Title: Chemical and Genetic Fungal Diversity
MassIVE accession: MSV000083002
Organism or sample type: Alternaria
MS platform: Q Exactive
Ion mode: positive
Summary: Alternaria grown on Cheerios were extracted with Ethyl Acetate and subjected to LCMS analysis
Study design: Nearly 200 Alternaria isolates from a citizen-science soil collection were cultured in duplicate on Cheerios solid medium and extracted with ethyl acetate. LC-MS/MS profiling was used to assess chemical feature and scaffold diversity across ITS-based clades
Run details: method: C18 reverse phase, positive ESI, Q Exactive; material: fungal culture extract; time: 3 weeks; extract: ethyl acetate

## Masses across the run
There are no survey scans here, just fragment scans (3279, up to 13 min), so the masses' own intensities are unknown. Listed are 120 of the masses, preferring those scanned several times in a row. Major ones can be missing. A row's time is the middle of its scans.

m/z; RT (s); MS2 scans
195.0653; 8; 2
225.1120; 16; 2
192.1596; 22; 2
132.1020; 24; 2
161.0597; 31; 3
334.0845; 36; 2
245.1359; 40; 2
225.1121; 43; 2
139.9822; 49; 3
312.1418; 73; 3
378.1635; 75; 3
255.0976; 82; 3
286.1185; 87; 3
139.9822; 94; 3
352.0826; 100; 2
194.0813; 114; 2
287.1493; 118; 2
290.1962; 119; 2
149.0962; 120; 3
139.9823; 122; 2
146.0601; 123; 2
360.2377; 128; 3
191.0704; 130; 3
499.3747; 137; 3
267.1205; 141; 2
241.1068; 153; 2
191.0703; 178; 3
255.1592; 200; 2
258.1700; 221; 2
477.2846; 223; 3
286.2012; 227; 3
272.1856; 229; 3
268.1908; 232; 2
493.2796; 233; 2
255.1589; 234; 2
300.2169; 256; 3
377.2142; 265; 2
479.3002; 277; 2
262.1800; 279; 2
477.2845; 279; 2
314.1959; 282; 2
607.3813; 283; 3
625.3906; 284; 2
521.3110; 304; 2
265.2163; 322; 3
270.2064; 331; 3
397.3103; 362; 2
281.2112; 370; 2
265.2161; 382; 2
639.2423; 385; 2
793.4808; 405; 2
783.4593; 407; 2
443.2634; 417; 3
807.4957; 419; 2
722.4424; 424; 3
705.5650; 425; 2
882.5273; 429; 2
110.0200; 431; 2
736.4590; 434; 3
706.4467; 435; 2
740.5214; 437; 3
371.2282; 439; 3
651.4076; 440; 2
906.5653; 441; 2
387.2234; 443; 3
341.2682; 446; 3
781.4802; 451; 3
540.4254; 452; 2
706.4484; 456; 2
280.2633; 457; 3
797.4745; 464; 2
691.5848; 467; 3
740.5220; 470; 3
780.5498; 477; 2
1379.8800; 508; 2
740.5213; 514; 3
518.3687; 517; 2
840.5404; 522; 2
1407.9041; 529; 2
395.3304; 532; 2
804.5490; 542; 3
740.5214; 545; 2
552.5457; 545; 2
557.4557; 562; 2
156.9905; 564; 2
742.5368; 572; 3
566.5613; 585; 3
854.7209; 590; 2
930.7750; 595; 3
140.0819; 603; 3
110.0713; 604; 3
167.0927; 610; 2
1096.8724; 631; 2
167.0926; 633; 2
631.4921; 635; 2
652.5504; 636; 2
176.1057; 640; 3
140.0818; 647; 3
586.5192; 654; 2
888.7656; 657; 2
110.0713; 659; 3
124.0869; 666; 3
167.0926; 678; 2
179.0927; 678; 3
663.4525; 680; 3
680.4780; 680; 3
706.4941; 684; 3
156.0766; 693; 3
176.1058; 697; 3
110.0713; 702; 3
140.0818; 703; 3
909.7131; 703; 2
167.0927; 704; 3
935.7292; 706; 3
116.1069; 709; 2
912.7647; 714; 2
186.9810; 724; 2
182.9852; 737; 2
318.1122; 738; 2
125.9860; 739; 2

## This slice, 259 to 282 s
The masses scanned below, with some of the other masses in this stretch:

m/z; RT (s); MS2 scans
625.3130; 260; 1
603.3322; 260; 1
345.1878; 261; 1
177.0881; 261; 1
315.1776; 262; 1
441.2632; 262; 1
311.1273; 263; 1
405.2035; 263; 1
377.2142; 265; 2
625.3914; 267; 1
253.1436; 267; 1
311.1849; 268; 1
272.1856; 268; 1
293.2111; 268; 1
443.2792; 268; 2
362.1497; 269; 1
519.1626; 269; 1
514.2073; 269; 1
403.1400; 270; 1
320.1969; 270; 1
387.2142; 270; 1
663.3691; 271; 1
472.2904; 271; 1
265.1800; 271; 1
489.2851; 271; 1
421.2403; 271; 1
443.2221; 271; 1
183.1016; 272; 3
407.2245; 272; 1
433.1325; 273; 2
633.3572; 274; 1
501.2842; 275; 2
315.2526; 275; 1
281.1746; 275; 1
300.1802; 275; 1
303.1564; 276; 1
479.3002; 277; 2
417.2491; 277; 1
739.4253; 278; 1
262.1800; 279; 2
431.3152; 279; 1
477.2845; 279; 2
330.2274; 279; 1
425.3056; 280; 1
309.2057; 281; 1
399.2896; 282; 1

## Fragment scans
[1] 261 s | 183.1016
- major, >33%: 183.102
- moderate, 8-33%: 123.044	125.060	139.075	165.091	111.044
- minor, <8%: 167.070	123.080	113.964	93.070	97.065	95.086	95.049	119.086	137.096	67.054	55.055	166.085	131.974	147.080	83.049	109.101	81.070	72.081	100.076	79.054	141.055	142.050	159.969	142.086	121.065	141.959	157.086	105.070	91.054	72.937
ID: Likely formula C10H14O3 ([M+H]+, ion C10H15O3+).
Annotated peaks: 55.055 = C4H7+; 67.054 = C5H7+; 79.054 = C6H7+; 81.070 = C6H9+; 83.049 = C5H7O+; 91.054 = C7H7+; 93.070 = C7H9+; 95.049 = C6H7O+; 95.086 = C7H11+; 97.065 = C6H9O+; 105.070 = C8H9+; 109.101 = C8H13+; 111.044 = C6H7O2+; 119.086 = C9H11+; 121.065 = C8H9O+; 123.044 = C7H7O2+; 123.080 = C8H11O+; 125.060 = C7H9O2+; 137.096 = C9H13O+; 139.075 = C8H11O2+; 141.055 = C7H9O3+; 147.080 = C10H11O+; 157.086 = C8H13O3+; 165.091 = C10H13O2+; 167.070 = C9H11O3+; 183.102 = C10H15O3+ (precursor)

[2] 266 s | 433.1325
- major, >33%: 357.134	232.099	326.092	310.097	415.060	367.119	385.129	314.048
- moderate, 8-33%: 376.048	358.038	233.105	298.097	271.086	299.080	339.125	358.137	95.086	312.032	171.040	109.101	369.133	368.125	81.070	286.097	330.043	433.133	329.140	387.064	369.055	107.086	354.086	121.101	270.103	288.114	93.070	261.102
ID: Likely formula C23H20N4O3S ([M+H]+, ion C23H21N4O3S+).
Annotated peaks: 81.070 = C6H9+; 93.070 = C7H9+; 95.086 = C7H11+; 107.086 = C8H11+; 109.101 = C8H13+; 270.103 = C18H12N3+; 286.097 = C18H12N3O+; 288.114 = C18H14N3O+; 298.097 = C19H12N3O+; 310.097 = C20H12N3O+; 312.032 = C14H8N4O3S+•; 326.092 = C20H12N3O2+; 329.140 = C20H17N4O+; 354.086 = C21H12N3O3+; 357.134 = C21H17N4O2+; 367.119 = C22H15N4O2+; 368.125 = C22H16N4O2+•; 369.055 = C21H11N3O2S+•; 385.129 = C22H17N4O3+; 433.133 = C23H21N4O3S+ (precursor)

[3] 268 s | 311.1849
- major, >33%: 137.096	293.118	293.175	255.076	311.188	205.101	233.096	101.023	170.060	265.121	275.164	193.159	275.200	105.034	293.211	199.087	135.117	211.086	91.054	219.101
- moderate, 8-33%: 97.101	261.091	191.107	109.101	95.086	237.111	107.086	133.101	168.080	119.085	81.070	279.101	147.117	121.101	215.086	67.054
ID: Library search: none. Formula: undetermined. Mass differences fit H2O to 293.175, 2 H2O to 275.164. By mass alone: 147.117 C11H15+, 137.096 C9H13O+, 135.117 C10H15+, 133.101 C10H13+, 119.085 C9H11+, 109.101 C8H13+, 107.086 C8H11+, 101.023 C4H5O3+, 97.101 C7H13+, 95.086 C7H11+, 91.054 C7H7+, 81.070 C6H9+, 67.054 C5H7+.

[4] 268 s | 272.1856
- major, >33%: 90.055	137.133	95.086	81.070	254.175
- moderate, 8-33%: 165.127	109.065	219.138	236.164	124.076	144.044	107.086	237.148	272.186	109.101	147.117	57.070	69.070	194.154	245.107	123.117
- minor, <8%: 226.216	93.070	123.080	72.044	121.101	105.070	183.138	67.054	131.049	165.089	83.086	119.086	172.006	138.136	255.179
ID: Ion formula C14H26NO4+; adduct and structure open. A better scan would help confirm this.
Annotated peaks: 57.070 = C4H9+; 67.054 = C5H7+; 69.070 = C5H9+; 72.044 = C3H6NO+; 81.070 = C6H9+; 83.086 = C6H11+; 90.055 = C3H8NO2+; 93.070 = C7H9+; 95.086 = C7H11+; 105.070 = C8H9+; 107.086 = C8H11+; 109.065 = C7H9O+; 109.101 = C8H13+; 119.086 = C9H11+; 123.080 = C8H11O+; 123.117 = C9H15+; 124.076 = C7H10NO+; 131.049 = C9H7O+; 137.133 = C10H17+; 147.117 = C11H15+; 165.127 = C11H17O+; 183.138 = C11H19O2+; 194.154 = C12H20NO+; 219.138 = C14H19O2+; 236.164 = C14H22NO2+; 237.148 = C14H21O3+; 254.175 = C14H24NO3+; 272.186 = C14H26NO4+ (precursor)

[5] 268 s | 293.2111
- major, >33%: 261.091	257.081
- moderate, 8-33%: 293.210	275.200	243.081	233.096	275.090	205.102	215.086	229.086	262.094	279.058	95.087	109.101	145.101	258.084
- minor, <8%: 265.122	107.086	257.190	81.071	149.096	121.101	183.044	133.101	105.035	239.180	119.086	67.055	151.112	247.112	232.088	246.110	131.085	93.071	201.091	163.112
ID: Best ion formula, uncertain: C18H29O3+. Some main peaks are unassigned, so the spectrum may be mixed.

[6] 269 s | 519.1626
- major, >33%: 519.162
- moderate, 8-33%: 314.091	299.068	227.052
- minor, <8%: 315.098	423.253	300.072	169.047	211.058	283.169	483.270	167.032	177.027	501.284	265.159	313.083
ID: Likely formula C27H28O9 ([M+Na]+, ion C27H28NaO9+).
Annotated peaks: 169.047 = C6H10NaO4+; 211.058 = C8H12NaO5+; 227.052 = C8H12NaO6+; 283.169 = C19H23O2+; 299.068 = C18H12NaO3+; 314.091 = C19H15NaO3+•; 519.162 = C27H28NaO9+ (precursor)

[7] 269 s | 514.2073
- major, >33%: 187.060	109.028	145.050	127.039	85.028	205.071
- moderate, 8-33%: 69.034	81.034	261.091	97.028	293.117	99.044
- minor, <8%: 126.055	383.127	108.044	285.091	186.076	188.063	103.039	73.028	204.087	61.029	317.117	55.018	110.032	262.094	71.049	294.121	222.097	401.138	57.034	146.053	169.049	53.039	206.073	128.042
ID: Comes out with scan 6, and the two masses fit one molecule, C27H28O9, as [M+Na]+ there and [M+NH4]+ here. So this ion is probably C27H32NO9+.
Annotated peaks: 69.034 = C4H5O+; 81.034 = C5H5O+; 85.028 = C4H5O2+; 97.028 = C5H5O2+; 99.044 = C5H7O2+; 109.028 = C6H5O2+; 127.039 = C6H7O3+; 145.050 = C6H9O4+; 186.076 = C8H12NO4+; 187.060 = C8H11O5+; 205.071 = C8H13O6+; 261.091 = C18H13O2+; 293.117 = C19H17O3+; 383.127 = C25H19O4+

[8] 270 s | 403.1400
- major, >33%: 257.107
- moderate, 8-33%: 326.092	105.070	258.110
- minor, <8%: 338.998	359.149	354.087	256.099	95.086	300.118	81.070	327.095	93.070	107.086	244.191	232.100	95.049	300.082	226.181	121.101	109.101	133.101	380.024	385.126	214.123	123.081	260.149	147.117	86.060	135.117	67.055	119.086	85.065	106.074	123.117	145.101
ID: Likely formula C22H18N4O4 ([M+H]+, ion C22H19N4O4+).
Annotated peaks: 105.070 = C8H9+; 257.107 = C18H13N2+; 326.092 = C20H12N3O2+

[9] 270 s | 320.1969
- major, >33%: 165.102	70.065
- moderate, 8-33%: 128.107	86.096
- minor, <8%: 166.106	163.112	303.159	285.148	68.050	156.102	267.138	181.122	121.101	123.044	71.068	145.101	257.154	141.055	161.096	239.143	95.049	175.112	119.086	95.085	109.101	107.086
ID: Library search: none. Candidate ion formulas, none certain: C17H26N3O3+ 0.57. If right, neutral C17H25N3O3, [M+H]+. Under C17H26N3O3+: assigned product ions: 165.102 C9H13N2O+, 163.112 C11H15O+, 128.107 C7H14NO+, 86.096 C5H12N+, 70.065 C4H8N+.

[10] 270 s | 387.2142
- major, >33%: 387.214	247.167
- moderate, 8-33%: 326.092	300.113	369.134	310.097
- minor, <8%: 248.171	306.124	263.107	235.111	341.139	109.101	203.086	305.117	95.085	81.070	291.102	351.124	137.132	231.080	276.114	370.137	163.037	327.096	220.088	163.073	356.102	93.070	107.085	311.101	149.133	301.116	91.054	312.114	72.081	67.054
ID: Best ion formula, uncertain: C21H32NaO5+.
Annotated peaks: 81.070 = C6H9+; 95.085 = C7H11+; 109.101 = C8H13+; 137.132 = C10H17+; 203.086 = C16H11+; 247.167 = C14H24NaO2+; 387.214 = C21H32NaO5+ (precursor)

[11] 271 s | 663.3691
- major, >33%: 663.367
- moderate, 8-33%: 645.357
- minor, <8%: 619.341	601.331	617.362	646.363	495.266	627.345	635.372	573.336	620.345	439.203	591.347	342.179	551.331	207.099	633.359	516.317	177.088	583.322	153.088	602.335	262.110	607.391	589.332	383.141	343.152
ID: Best ion formula, uncertain: C30H52N6NaO9+.
Annotated peaks: 342.179 = C17H25N3NaO3+; 573.336 = C27H46N6NaO6+; 591.347 = C27H48N6NaO7+; 601.331 = C28H46N6NaO7+; 617.362 = C29H50N6NaO7+; 619.341 = C28H48N6NaO8+; 633.359 = C29H50N6NaO8+; 635.372 = C29H52N6NaO8+; 645.357 = C30H50N6NaO8+; 663.367 = C30H52N6NaO9+ (precursor)

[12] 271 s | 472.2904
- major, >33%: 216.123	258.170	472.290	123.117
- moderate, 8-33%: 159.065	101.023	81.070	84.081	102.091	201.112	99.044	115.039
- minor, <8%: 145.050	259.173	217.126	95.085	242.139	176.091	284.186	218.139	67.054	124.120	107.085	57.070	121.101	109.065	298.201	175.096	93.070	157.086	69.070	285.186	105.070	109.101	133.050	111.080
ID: Best ion formula, uncertain: C24H42NO8+. A better scan would help confirm this.
Annotated peaks: 81.070 = C6H9+; 84.081 = C5H10N+; 95.085 = C7H11+; 99.044 = C5H7O2+; 101.023 = C4H5O3+; 102.091 = C5H12NO+; 115.039 = C5H7O3+; 123.117 = C9H15+; 145.050 = C6H9O4+; 159.065 = C7H11O4+; 176.091 = C7H14NO4+; 201.112 = C10H17O4+; 216.123 = C10H18NO4+; 242.139 = C12H20NO4+; 258.170 = C13H24NO4+; 472.290 = C24H42NO8+ (precursor)

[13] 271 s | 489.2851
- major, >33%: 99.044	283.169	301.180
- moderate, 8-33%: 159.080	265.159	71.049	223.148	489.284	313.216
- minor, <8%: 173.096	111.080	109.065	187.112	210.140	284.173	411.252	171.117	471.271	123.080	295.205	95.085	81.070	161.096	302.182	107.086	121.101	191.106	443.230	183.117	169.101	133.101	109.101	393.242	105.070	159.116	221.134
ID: Best ion formula, uncertain: C28H41O7+.
Annotated peaks: 71.049 = C4H7O+; 99.044 = C5H7O2+; 109.065 = C7H9O+; 111.080 = C7H11O+; 159.080 = C11H11O+; 171.117 = C13H15+; 173.096 = C12H13O+; 187.112 = C13H15O+; 223.148 = C17H19+; 265.159 = C19H21O+; 283.169 = C19H23O2+; 301.180 = C19H25O3+; 313.216 = C21H29O2+; 411.252 = C26H35O4+; 489.284 = C28H41O7+ (precursor)

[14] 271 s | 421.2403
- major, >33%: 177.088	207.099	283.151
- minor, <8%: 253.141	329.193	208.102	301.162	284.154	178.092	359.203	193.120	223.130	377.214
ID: [M+H]+ of C16H32N6O7, probably COCOCN(COC)c1nc(N(COC)COC)nc(N(COC)COC)n1.
Annotated peaks: 177.088 = C7H9N6+; 207.099 = C8H11N6O+; 329.193 = C13H25N6O4+
Ranked candidates for C16H32N6O7 [M+H]+: 0.76 COCOCN(COC)c1nc(N(COC)COC)nc(N(COC)COC)n1; 0.24 other

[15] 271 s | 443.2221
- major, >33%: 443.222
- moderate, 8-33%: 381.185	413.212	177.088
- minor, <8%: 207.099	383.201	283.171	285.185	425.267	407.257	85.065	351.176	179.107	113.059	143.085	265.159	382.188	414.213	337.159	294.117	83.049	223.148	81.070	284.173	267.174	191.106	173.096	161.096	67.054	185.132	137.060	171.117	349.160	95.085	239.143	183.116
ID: Appears at about the same time as scan 14, and the two masses fit one molecule, C16H32N6O7, as [M+H]+ there and [M+Na]+ here. [M+Na]+ of C16H32N6O7; a weak lead is COCOCN(COC)c1nc(N(COC)COC)nc(N(COC)COC)n1 or something close to it.
Annotated peaks: 67.054 = C5H7+; 81.070 = C6H9+; 83.049 = C5H7O+; 85.065 = C5H9O+; 95.085 = C7H11+; 113.059 = C6H9O2+; 137.060 = C8H9O2+; 143.085 = C11H11+; 161.096 = C11H13O+; 173.096 = C12H13O+; 179.107 = C11H15O2+; 191.106 = C12H15O2+; 294.117 = C10H17N5NaO4+; 337.159 = C12H22N6NaO4+; 351.176 = C13H24N6NaO4+; 381.185 = C14H26N6NaO5+; 383.201 = C14H28N6NaO5+; 413.212 = C15H30N6NaO6+; 443.222 = C16H32N6NaO7+ (precursor)
Ranked candidates for C16H32N6O7 [M+Na]+: 0.19 COCOCN(COC)c1nc(N(COC)COC)nc(N(COC)COC)n1; 0.04 COCN(COC)c1nc(N(COC)COC)nc(N(COC)COCCO)n1 (in silico); 0.77 other

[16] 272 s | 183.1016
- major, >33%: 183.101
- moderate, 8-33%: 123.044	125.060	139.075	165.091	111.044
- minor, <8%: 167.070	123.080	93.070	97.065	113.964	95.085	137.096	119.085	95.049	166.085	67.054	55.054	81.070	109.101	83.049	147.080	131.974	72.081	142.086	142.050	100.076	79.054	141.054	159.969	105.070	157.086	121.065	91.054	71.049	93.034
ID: Likely formula C10H14O3 ([M+H]+, ion C10H15O3+).
Annotated peaks: 55.054 = C4H7+; 67.054 = C5H7+; 71.049 = C4H7O+; 79.054 = C6H7+; 81.070 = C6H9+; 83.049 = C5H7O+; 91.054 = C7H7+; 93.034 = C6H5O+; 93.070 = C7H9+; 95.049 = C6H7O+; 95.085 = C7H11+; 97.065 = C6H9O+; 105.070 = C8H9+; 109.101 = C8H13+; 111.044 = C6H7O2+; 119.085 = C9H11+; 121.065 = C8H9O+; 123.044 = C7H7O2+; 123.080 = C8H11O+; 125.060 = C7H9O2+; 137.096 = C9H13O+; 139.075 = C8H11O2+; 141.054 = C7H9O3+; 147.080 = C10H11O+; 157.086 = C8H13O3+; 165.091 = C10H13O2+; 167.070 = C9H11O3+; 183.101 = C10H15O3+ (precursor)

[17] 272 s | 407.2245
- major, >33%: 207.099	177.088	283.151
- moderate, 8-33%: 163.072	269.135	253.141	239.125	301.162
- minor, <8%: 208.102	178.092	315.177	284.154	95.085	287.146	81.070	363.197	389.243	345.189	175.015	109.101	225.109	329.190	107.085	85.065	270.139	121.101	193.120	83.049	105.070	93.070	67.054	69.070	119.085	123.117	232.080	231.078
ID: Likely formula C15H30N6O7 ([M+H]+, ion C15H31N6O7+).
Annotated peaks: 163.072 = C6H7N6+; 177.088 = C7H9N6+; 207.099 = C8H11N6O+; 301.162 = C11H21N6O4+
Ranked candidates for C15H30N6O7 [M+H]+: 0.49 COCOCN(COC)c1nc(N(CO)COC)nc(N(COC)COC)n1; 0.51 other

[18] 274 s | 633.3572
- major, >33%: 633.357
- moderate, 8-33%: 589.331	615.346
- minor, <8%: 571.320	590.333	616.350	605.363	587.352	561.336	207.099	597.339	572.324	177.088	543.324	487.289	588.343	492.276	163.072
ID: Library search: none. Formula: undetermined. Mass differences fit H2O to 615.346, CO to 605.363, CH2O2 to 587.352.

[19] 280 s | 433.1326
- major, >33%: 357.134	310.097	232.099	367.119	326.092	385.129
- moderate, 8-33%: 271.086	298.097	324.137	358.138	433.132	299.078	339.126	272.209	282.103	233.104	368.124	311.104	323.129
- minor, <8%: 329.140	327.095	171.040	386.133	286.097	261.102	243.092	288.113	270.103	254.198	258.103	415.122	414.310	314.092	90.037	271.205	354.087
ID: Likely formula C23H20N4O3S ([M+H]+, ion C23H21N4O3S+).
Annotated peaks: 90.037 = C3H8NS+; 258.103 = C17H12N3+; 270.103 = C18H12N3+; 282.103 = C19H12N3+; 286.097 = C18H12N3O+; 288.113 = C18H14N3O+; 298.097 = C19H12N3O+; 310.097 = C20H12N3O+; 311.104 = C20H13N3O+•; 314.092 = C19H12N3O2+; 323.129 = C21H15N4+; 324.137 = C21H16N4+•; 326.092 = C20H12N3O2+; 329.140 = C20H17N4O+; 354.087 = C21H12N3O3+; 357.134 = C21H17N4O2+; 367.119 = C22H15N4O2+; 385.129 = C22H17N4O3+; 415.122 = C23H19N4O2S+; 433.132 = C23H21N4O3S+ (precursor)

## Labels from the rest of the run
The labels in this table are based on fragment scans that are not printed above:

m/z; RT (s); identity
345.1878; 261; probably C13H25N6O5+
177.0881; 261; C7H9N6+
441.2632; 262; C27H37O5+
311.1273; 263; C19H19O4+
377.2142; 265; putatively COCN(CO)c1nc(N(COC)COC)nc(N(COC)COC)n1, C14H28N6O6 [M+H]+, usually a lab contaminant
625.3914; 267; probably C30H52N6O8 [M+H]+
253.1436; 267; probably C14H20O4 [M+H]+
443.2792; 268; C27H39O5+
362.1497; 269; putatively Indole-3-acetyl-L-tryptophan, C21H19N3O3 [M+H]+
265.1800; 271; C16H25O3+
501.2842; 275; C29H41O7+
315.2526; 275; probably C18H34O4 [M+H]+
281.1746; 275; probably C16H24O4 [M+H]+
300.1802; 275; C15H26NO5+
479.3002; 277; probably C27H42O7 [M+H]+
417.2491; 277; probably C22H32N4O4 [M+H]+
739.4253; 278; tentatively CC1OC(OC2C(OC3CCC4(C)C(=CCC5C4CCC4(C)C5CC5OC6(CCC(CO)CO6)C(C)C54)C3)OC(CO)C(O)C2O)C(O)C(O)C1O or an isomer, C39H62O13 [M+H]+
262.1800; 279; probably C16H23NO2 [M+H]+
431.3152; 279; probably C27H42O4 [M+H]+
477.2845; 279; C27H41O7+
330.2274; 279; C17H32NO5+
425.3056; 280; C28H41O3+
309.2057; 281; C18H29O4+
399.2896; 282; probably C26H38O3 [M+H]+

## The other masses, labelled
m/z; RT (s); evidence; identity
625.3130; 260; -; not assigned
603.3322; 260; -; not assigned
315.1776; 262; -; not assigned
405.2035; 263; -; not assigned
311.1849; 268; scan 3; not assigned
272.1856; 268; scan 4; probably C14H26NO4+
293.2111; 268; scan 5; tentatively C18H29O3+ (the spectrum may be mixed)
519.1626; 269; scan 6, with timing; probably [M+Na]+ of the molecule that gives 514.2073 (C27H28O9)
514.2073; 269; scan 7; probably C27H28O9 [M+NH4]+
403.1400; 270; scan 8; probably C22H18N4O4 [M+H]+
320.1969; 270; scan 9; not assigned
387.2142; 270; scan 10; tentatively C21H32NaO5+
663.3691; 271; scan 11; tentatively C30H52N6NaO9+
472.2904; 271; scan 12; tentatively C24H42NO8+
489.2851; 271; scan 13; tentatively C28H41O7+
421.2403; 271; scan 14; likely COCOCN(COC)c1nc(N(COC)COC)nc(N(COC)COC)n1, C16H32N6O7 [M+H]+, usually a lab contaminant
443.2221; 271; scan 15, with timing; probably [M+Na]+ of the molecule that gives 421.2403 (likely COCOCN(COC)c1nc(N(COC)COC)nc(N(COC)COC)n1), usually a lab contaminant
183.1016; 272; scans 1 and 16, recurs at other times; probably C10H14O3 [M+H]+ (perhaps background, or a peak's tail)
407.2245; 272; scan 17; probably C15H30N6O7 [M+H]+
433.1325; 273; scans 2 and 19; probably C23H20N4O3S [M+H]+
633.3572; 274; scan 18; not assigned
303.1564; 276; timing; probably [M+Na]+ of the molecule that gives 281.1746 (C16H24O4)

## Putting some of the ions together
- At 269 s, 2 masses probably come from one molecule, C27H28O9: 514.2073 [M+NH4]+ and 519.1626 [M+Na]+.
- At 271 s, 2 masses probably come from one molecule, likely COCOCN(COC)c1nc(N(COC)COC)nc(N(COC)COC)n1 (C16H32N6O7), usually a lab contaminant: 421.2403 [M+H]+ and 443.2221 [M+Na]+.
- At 275 s, 2 masses probably come from one molecule, C16H24O4: 281.1746 [M+H]+ and 303.1564 [M+Na]+.